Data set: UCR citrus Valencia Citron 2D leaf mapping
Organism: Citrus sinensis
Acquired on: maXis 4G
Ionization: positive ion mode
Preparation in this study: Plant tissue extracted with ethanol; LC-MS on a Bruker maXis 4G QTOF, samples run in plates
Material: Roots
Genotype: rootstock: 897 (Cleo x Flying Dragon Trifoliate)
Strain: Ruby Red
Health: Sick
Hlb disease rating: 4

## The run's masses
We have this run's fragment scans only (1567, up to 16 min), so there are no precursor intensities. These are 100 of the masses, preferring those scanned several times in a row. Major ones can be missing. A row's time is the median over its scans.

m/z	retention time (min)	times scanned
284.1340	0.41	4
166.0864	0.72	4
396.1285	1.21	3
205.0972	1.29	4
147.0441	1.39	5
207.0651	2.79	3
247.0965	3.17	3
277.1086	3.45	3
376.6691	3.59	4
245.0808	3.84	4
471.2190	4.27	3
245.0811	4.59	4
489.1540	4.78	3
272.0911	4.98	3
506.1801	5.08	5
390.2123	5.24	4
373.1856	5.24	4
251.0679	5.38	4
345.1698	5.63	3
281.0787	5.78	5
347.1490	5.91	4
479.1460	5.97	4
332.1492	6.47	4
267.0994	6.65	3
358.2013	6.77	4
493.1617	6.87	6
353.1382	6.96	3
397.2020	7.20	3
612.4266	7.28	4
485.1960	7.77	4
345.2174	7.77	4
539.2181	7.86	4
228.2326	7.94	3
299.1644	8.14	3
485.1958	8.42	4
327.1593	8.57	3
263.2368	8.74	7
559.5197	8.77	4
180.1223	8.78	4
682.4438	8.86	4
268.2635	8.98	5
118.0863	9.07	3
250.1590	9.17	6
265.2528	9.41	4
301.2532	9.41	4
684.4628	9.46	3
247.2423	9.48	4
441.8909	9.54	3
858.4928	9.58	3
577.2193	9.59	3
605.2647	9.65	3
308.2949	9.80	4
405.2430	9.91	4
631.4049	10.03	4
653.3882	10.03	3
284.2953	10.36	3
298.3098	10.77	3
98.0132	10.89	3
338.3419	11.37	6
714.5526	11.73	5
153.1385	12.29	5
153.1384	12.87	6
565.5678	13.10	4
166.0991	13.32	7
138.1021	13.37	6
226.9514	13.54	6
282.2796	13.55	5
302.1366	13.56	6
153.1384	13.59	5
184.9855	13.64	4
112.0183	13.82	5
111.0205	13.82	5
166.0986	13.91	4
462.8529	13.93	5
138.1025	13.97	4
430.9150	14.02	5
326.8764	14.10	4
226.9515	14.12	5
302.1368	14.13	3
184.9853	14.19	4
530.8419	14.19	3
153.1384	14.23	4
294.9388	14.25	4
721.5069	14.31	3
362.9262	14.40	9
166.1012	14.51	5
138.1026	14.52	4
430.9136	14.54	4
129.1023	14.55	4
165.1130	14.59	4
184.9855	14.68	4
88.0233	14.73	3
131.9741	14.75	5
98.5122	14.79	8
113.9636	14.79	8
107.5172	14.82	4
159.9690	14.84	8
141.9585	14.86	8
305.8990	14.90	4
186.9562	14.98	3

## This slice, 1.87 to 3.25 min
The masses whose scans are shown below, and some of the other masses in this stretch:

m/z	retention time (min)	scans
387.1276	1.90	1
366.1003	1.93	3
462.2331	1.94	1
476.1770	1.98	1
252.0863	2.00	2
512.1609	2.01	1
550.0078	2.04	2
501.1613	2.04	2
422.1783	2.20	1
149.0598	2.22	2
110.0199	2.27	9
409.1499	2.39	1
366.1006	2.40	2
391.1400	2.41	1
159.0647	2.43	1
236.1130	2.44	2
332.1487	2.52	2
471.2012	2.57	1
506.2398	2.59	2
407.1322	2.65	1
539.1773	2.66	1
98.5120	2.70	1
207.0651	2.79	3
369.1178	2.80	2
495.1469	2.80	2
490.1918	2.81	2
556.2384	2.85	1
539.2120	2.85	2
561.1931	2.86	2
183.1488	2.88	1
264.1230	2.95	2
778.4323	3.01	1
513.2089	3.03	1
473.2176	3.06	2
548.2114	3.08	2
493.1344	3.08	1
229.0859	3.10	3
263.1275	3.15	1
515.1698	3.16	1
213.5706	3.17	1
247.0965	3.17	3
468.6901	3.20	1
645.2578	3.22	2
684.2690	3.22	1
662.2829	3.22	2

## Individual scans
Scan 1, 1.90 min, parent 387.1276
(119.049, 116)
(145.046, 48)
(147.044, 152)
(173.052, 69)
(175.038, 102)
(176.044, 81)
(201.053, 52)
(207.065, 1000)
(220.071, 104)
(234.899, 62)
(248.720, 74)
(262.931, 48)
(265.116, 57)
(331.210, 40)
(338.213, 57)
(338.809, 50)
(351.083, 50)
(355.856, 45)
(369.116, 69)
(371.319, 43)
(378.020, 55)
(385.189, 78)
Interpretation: Likely formula C17H22O10 ([M+H]+, ion C17H23O10+). Likely class: Cinnamic acids and derivatives.
Peaks: m/z 119.049 C8H7O+; m/z 147.044 C9H7O2+; m/z 175.038 C10H7O3+; m/z 201.053 C12H9O3+; m/z 207.065 C11H11O4+ (loss of C6H12O6); m/z 369.116 C17H21O9+ (loss of H2O)

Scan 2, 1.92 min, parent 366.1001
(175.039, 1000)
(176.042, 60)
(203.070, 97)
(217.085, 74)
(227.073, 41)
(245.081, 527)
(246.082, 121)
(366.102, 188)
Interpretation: Ion formula probably C17H20NO6S+.
Peaks: m/z 175.039 C10H7O3+ (loss of C7H13NO3S); m/z 203.070 C12H11O3+ (loss of C5H9NO3S); m/z 217.085 C13H13O3+ (loss of C4H7NO3S); m/z 227.073 C11H15O3S+ (loss of C6H5NO3); m/z 245.081 C14H13O4+ (loss of C3H7NO2S); m/z 366.102 C17H20NO6S+ (precursor)

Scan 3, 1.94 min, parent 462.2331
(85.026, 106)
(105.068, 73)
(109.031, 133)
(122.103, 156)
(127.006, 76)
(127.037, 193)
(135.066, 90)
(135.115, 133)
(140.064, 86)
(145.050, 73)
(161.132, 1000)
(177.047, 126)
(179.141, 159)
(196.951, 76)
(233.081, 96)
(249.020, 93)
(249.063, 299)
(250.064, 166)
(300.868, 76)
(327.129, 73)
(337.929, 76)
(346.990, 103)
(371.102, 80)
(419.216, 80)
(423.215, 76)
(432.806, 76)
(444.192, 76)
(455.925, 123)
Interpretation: Ion formula probably C21H36NO10+.
Peaks: m/z 135.066 C5H11O4+; m/z 145.050 C6H9O4+; m/z 161.132 C12H17+; m/z 179.141 C12H19O+; m/z 233.081 C13H13O4+; m/z 327.129 C12H23O10+ (loss of C9H13N)

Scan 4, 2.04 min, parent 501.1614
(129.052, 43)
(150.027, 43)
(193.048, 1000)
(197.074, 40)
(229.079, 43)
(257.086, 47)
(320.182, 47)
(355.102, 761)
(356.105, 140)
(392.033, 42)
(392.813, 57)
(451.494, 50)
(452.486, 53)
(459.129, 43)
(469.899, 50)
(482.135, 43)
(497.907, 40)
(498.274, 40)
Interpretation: Likely formula C22H28O13 ([M+H]+, ion C22H29O13+).
Peaks: m/z 193.048 C10H9O4+; m/z 257.086 C8H17O9+; m/z 355.102 C16H19O9+ (loss of C6H10O4)
Candidates for C22H28O13 [M+H]+, with the chance of each: 5-Hydroxy-2-methylchromone-7-O-rutinoside, Cc1cc(=O)c2c(O)cc(OC3OC(COC4OC(C)C(O)C(O)C4O)C(O)C(O)C3O)cc2o1: 19%; COc1cc2ccc(=O)oc2cc1OC1OC(COC2OC(C)C(O)C(O)C2O)C(O)C(O)C1O: 5%; COc1cc(OC2OC(COC3OC(C)C(O)C(O)C3O)C(O)C(O)C2O)c2oc(=O)ccc2c1: 3%; other: 73%

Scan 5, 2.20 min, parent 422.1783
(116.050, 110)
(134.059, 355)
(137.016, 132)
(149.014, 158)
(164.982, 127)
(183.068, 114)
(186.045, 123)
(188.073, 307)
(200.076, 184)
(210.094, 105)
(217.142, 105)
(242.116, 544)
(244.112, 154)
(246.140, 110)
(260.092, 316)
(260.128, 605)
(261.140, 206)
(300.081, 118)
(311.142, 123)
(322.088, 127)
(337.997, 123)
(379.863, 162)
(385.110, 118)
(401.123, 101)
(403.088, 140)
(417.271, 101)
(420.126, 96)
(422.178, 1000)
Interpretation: Likely formula C21H27NO8 ([M+H]+, ion C21H28NO8+). Likely class: Quinolines and derivatives. A better scan would help confirm this.
Peaks: m/z 116.050 C8H6N+; m/z 134.059 C8H8NO+; m/z 200.076 C5H14NO7+; m/z 217.142 C11H21O4+; m/z 242.116 C15H16NO2+ (loss of C6H12O6); m/z 244.112 C18H14N+; m/z 260.092 C14H14NO4+ (loss of C7H14O4); m/z 260.128 C15H18NO3+ (loss of C6H10O5); m/z 422.178 C21H28NO8+ (precursor)
Candidates for C21H27NO8 [M+H]+, with the chance of each: COc1c2c(nc3ccccc13)OC(C)(C)C(OC1OC(CO)C(O)C(O)C1O)C2 (in silico): 11%; other: 89%

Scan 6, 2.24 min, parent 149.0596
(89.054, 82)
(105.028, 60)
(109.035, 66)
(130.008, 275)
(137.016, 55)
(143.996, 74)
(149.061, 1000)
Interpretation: Ion formula probably C9H9O2+. A better scan would help confirm this.

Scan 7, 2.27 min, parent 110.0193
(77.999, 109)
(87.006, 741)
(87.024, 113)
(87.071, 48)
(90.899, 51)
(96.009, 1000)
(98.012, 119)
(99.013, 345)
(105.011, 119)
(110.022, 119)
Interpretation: Likely inorganic or metal-containing ion.

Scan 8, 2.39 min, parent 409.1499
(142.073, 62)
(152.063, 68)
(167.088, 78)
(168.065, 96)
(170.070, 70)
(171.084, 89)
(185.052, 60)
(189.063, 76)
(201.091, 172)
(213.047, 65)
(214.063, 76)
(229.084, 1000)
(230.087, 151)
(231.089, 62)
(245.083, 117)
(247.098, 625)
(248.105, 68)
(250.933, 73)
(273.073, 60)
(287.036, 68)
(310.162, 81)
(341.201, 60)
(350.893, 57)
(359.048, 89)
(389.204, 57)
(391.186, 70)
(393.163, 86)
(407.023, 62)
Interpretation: Likely formula C20H24O9 ([M+H]+, ion C20H25O9+).
Peaks: m/z 201.091 C13H13O2+; m/z 229.084 C14H13O3+ (loss of C6H12O6); m/z 247.098 C14H15O4+ (loss of C6H10O5)

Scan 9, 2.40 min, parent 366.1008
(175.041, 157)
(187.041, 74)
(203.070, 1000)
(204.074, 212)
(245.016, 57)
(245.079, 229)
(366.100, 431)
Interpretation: Composition C17H20NO6S+; not identified further. Likely class: Coumarins and derivatives.
Peaks: m/z 175.041 C7H11O3S+ (loss of C10H9NO3); m/z 187.041 C8H11O3S+ (loss of C9H9NO3); m/z 203.070 C12H11O3+ (loss of C5H9NO3S); m/z 245.079 C14H13O4+ (loss of C3H7NO2S); m/z 366.100 C17H20NO6S+ (precursor)

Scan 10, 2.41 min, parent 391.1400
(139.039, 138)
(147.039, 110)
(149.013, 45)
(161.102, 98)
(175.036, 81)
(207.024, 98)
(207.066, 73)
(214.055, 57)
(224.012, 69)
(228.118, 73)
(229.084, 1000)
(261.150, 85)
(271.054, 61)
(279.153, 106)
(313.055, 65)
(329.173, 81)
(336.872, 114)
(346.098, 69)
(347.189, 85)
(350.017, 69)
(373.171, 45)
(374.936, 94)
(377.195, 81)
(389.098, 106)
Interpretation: Ion formula probably C20H23O8+. A better scan would help confirm this.
Peaks: m/z 139.039 C7H7O3+; m/z 207.066 C11H11O4+ (loss of C9H12O4); m/z 229.084 C14H13O3+ (loss of C6H10O5); m/z 261.150 C16H21O3+ (loss of C4H2O5)

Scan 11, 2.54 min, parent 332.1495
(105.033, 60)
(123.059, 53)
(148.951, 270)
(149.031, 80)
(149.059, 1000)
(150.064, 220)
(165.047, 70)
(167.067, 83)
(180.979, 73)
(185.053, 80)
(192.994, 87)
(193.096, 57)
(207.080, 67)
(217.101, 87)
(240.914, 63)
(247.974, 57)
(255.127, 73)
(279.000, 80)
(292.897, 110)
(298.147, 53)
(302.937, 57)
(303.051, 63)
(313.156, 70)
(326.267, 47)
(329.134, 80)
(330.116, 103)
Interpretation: Ion formula probably C18H22NO5+.
Peaks: m/z 105.033 C7H5O+; m/z 149.059 C9H9O2+ (loss of C9H13NO3); m/z 207.080 C15H11O+; m/z 217.101 C17H13+

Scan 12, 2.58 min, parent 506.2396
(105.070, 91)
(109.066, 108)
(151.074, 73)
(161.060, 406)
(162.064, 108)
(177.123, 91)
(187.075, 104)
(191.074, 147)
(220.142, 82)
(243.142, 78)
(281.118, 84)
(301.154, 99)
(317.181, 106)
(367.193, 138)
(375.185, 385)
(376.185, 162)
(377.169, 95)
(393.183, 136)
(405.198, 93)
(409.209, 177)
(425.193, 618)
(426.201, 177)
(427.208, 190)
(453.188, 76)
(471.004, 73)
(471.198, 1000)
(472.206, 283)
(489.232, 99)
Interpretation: Ion formula probably C26H36NO9+. A better scan would help confirm this.
Peaks: m/z 105.070 C8H9+; m/z 109.066 C7H9O+; m/z 151.074 C9H11O2+; m/z 161.060 C10H9O2+; m/z 187.075 C12H11O2+; m/z 281.118 C18H17O3+; m/z 425.193 C25H29O6+; m/z 427.208 C25H31O6+ (loss of CH5NO3); m/z 453.188 C26H29O7+ (loss of 2 H2O + NH3); m/z 471.198 C26H31O8+ (loss of H2O + NH3)

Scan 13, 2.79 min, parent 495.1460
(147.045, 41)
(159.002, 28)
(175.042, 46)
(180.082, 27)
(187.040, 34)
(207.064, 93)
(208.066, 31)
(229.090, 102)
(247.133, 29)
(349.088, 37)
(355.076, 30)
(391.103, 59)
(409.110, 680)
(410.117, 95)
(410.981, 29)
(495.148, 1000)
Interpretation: Tentatively COc1cc(C=CC(=O)OCC2OC(OC(C)(C)C(=O)O)C(O)C(O)C2O)cc(OC)c1O or a related isomer (C21H28O12, [M+Na]+). Likely class: Cinnamic acids and derivatives.
Peaks: m/z 147.045 C9H7O2+; m/z 187.040 C11H7O3+; m/z 229.090 C7H17O8+; m/z 247.133 C15H19O3+; m/z 349.088 C15H18NaO8+ (loss of C6H10O4); m/z 495.148 C21H28NaO12+ (precursor)

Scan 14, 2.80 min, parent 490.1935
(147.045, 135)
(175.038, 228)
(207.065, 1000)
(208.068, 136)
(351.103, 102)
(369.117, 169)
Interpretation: Elutes with scan 13, and together they fit one molecule, C21H28O12, as [M+Na]+ there and [M+NH4]+ here. The ion is then C21H32NO12+.
Peaks: m/z 147.045 C9H7O2+; m/z 175.038 C10H7O3+; m/z 207.065 C11H11O4+; m/z 369.117 C17H21O9+ (loss of C4H11NO3)
Candidates for C21H28O12 [M+NH4]+, with the chance of each: COc1cc(C=CC(=O)OCC2OC(OC(C)(C)C(=O)O)C(O)C(O)C2O)cc(OC)c1O: 43%; other: 57%

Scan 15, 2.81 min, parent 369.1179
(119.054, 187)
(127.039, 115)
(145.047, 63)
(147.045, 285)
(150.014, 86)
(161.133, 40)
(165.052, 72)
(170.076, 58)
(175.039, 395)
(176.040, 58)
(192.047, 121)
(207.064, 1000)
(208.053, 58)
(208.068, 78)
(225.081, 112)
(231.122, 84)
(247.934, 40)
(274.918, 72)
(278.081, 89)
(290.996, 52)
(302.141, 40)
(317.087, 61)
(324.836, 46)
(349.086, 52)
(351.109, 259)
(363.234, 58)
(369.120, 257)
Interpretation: Composition C17H21O9+; not identified further. Likely class: Cinnamic acids and derivatives.
Peaks: m/z 127.039 C6H7O3+; m/z 147.045 C9H7O2+; m/z 161.133 C12H17+; m/z 175.039 C10H7O3+ (loss of C7H14O6); m/z 207.064 C11H11O4+ (loss of C6H10O5); m/z 317.087 C13H17O9+ (loss of C4H4); m/z 351.109 C17H19O8+ (loss of H2O); m/z 369.120 C17H21O9+ (precursor)

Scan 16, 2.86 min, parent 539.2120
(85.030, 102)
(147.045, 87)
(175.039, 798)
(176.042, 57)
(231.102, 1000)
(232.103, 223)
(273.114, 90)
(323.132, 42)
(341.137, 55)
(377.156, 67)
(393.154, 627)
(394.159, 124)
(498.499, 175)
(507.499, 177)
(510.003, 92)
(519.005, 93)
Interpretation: Likely formula C26H34O12 ([M+H]+, ion C26H35O12+). Likely class: Coumarins and derivatives.
Peaks: m/z 147.045 C9H7O2+; m/z 175.039 C10H7O3+; m/z 231.102 C14H15O3+; m/z 273.114 C16H17O4+; m/z 323.132 C13H23O9+; m/z 341.137 C20H21O5+ (loss of C6H14O7); m/z 377.156 C20H25O7+ (loss of C6H10O5); m/z 393.154 C20H25O8+ (loss of C6H10O4)
Candidates for C26H34O12 [M+H]+, with the chance of each: CC(C)=CCc1c(OC2OC(COC3OC(C)C(O)C(O)C3O)C(O)C(O)C2O)ccc2ccc(=O)oc12 (in silico): 18%; other: 82%

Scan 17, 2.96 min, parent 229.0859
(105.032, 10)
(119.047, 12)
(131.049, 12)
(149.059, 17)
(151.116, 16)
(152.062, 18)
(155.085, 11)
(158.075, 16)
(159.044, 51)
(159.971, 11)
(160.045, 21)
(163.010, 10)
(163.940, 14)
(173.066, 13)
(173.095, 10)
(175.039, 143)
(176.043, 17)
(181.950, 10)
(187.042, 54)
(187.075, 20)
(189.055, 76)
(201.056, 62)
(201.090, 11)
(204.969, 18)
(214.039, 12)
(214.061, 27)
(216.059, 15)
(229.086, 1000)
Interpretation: Composition C14H13O3+; not identified further. Likely class: Coumarins and derivatives.
Peaks: m/z 105.032 C7H5O+ (loss of C7H8O2); m/z 131.049 C9H7O+ (loss of C5H6O2); m/z 149.059 C9H9O2+ (loss of C5H4O); m/z 155.085 C12H11+ (loss of C2H2O3); m/z 159.044 C10H7O2+ (loss of C4H6O); m/z 173.095 C12H13O+ (loss of C2O2); m/z 175.039 C10H7O3+ (loss of C4H6); m/z 187.075 C12H11O2+ (loss of C2H2O); m/z 189.055 C11H9O3+ (loss of C3H4); m/z 201.056 C12H9O3+ (loss of C2H4); m/z 201.090 C13H13O2+ (loss of CO); m/z 229.086 C14H13O3+ (precursor)
Candidates for C14H12O3 [M+H]+, with the chance of each: angenomalin, C=C(C)C1Cc2c(ccc3ccc(=O)oc23)O1: 15%; 2-prop-1-en-2-yl-2,3-dihydrofuro[2,3-g]chromen-6-one, C=C(C)C1Cc2cc3oc(=O)ccc3cc2O1: 8%; other: 77%

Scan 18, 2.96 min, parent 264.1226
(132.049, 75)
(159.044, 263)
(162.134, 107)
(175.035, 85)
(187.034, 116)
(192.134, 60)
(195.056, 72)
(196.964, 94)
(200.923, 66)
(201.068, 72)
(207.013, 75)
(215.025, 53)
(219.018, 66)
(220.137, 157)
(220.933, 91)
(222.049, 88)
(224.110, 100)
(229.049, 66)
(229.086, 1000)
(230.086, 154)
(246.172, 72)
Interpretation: Likely formula C14H14O4 ([M+NH4]+, ion C14H18NO4+). A better scan would help confirm this.
Peaks: m/z 159.044 C10H7O2+ (loss of C4H11NO2); m/z 229.086 C14H13O3+ (loss of H2O + NH3)

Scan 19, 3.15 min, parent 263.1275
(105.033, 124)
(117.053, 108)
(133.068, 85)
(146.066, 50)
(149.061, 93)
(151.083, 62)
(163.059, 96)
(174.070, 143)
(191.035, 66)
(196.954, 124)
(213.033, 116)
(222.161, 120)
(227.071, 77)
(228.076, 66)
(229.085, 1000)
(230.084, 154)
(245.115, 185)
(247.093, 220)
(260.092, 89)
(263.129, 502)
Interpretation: Ion formula probably C15H19O4+.
Peaks: m/z 105.033 C7H5O+ (loss of C8H14O3); m/z 191.035 C10H7O4+ (loss of C5H12); m/z 229.085 C14H13O3+; m/z 245.115 C15H17O3+ (loss of H2O); m/z 263.129 C15H19O4+ (precursor)

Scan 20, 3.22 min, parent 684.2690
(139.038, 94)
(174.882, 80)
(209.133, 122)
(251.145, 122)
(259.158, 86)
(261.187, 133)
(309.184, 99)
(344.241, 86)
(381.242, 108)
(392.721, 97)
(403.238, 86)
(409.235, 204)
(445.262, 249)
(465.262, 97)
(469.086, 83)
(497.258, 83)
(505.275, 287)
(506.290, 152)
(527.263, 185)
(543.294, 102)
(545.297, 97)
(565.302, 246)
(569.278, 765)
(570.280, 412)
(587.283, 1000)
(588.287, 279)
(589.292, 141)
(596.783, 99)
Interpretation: Ion formula probably C30H47NNaO13S+. This ion alone may not settle the call.
Peaks: m/z 139.038 C7H7O3+; m/z 565.302 C28H46NaO10+ (loss of C2HNO3S)

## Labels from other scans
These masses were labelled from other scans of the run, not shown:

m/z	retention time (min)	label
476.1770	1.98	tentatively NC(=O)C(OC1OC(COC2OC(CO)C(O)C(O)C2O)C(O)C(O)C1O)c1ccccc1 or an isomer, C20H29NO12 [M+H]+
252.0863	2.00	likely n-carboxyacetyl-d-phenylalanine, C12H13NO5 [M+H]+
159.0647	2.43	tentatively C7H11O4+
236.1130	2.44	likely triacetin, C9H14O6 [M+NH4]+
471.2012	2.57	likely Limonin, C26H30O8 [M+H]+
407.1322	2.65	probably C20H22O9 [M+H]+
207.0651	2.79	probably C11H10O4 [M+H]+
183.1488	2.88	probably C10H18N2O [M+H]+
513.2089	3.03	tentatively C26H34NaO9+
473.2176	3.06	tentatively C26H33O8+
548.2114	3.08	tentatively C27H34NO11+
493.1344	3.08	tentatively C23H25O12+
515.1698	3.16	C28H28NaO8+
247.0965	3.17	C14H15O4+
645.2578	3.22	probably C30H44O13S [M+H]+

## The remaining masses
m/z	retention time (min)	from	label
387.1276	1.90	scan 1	probably C17H22O10 [M+H]+
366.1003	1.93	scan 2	tentatively C17H20NO6S+
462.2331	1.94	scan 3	tentatively C21H36NO10+
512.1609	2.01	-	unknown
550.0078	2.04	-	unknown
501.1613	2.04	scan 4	probably C22H28O13 [M+H]+
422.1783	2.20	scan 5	probably C21H27NO8 [M+H]+
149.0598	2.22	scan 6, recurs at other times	tentatively C9H9O2+ (perhaps background, or a peak's tail)
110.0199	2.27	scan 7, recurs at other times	probably an inorganic or metal-containing ion (perhaps background, or a peak's tail)
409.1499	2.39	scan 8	probably C20H24O9 [M+H]+
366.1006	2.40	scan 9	C17H20NO6S+
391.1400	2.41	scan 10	tentatively C20H23O8+
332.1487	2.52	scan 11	tentatively C18H22NO5+
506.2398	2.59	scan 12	tentatively C26H36NO9+
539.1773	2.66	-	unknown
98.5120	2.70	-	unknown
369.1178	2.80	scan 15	C17H21O9+
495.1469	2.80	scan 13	tentatively COc1cc(C=CC(=O)OCC2OC(OC(C)(C)C(=O)O)C(O)C(O)C2O)cc(OC)c1O or an isomer, C21H28O12 [M+Na]+
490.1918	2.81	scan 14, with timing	probably [M+NH4]+ of the molecule that gives 495.1469 (C21H28O12)
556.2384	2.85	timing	probably [M+NH4]+ of the molecule that gives 539.2120 (C26H34O12)
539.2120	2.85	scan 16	probably C26H34O12 [M+H]+
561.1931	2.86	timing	probably [M+Na]+ of the molecule that gives 539.2120 (C26H34O12)
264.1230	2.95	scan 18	probably C14H14O4 [M+NH4]+
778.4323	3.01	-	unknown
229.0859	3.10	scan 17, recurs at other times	C14H13O3+ (perhaps background, or a peak's tail)
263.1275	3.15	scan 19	tentatively C15H19O4+
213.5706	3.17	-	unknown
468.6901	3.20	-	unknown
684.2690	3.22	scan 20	tentatively C30H47NNaO13S+
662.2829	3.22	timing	probably [M+NH4]+ of the molecule that gives 645.2578 (C30H44O13S)

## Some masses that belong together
- At 2.80 min, 2 masses probably come from one molecule, tentatively COc1cc(C=CC(=O)OCC2OC(OC(C)(C)C(=O)O)C(O)C(O)C2O)cc(OC)c1O or an isomer (C21H28O12): 495.1469 [M+Na]+ and 490.1918 [M+NH4]+.
- At 2.85 min, 3 masses probably come from one molecule, C26H34O12: 539.2120 [M+H]+, 561.1931 [M+Na]+ and 556.2384 [M+NH4]+.
- At 3.22 min, 2 masses probably come from one molecule, C30H44O13S: 645.2578 [M+H]+ and 662.2829 [M+NH4]+.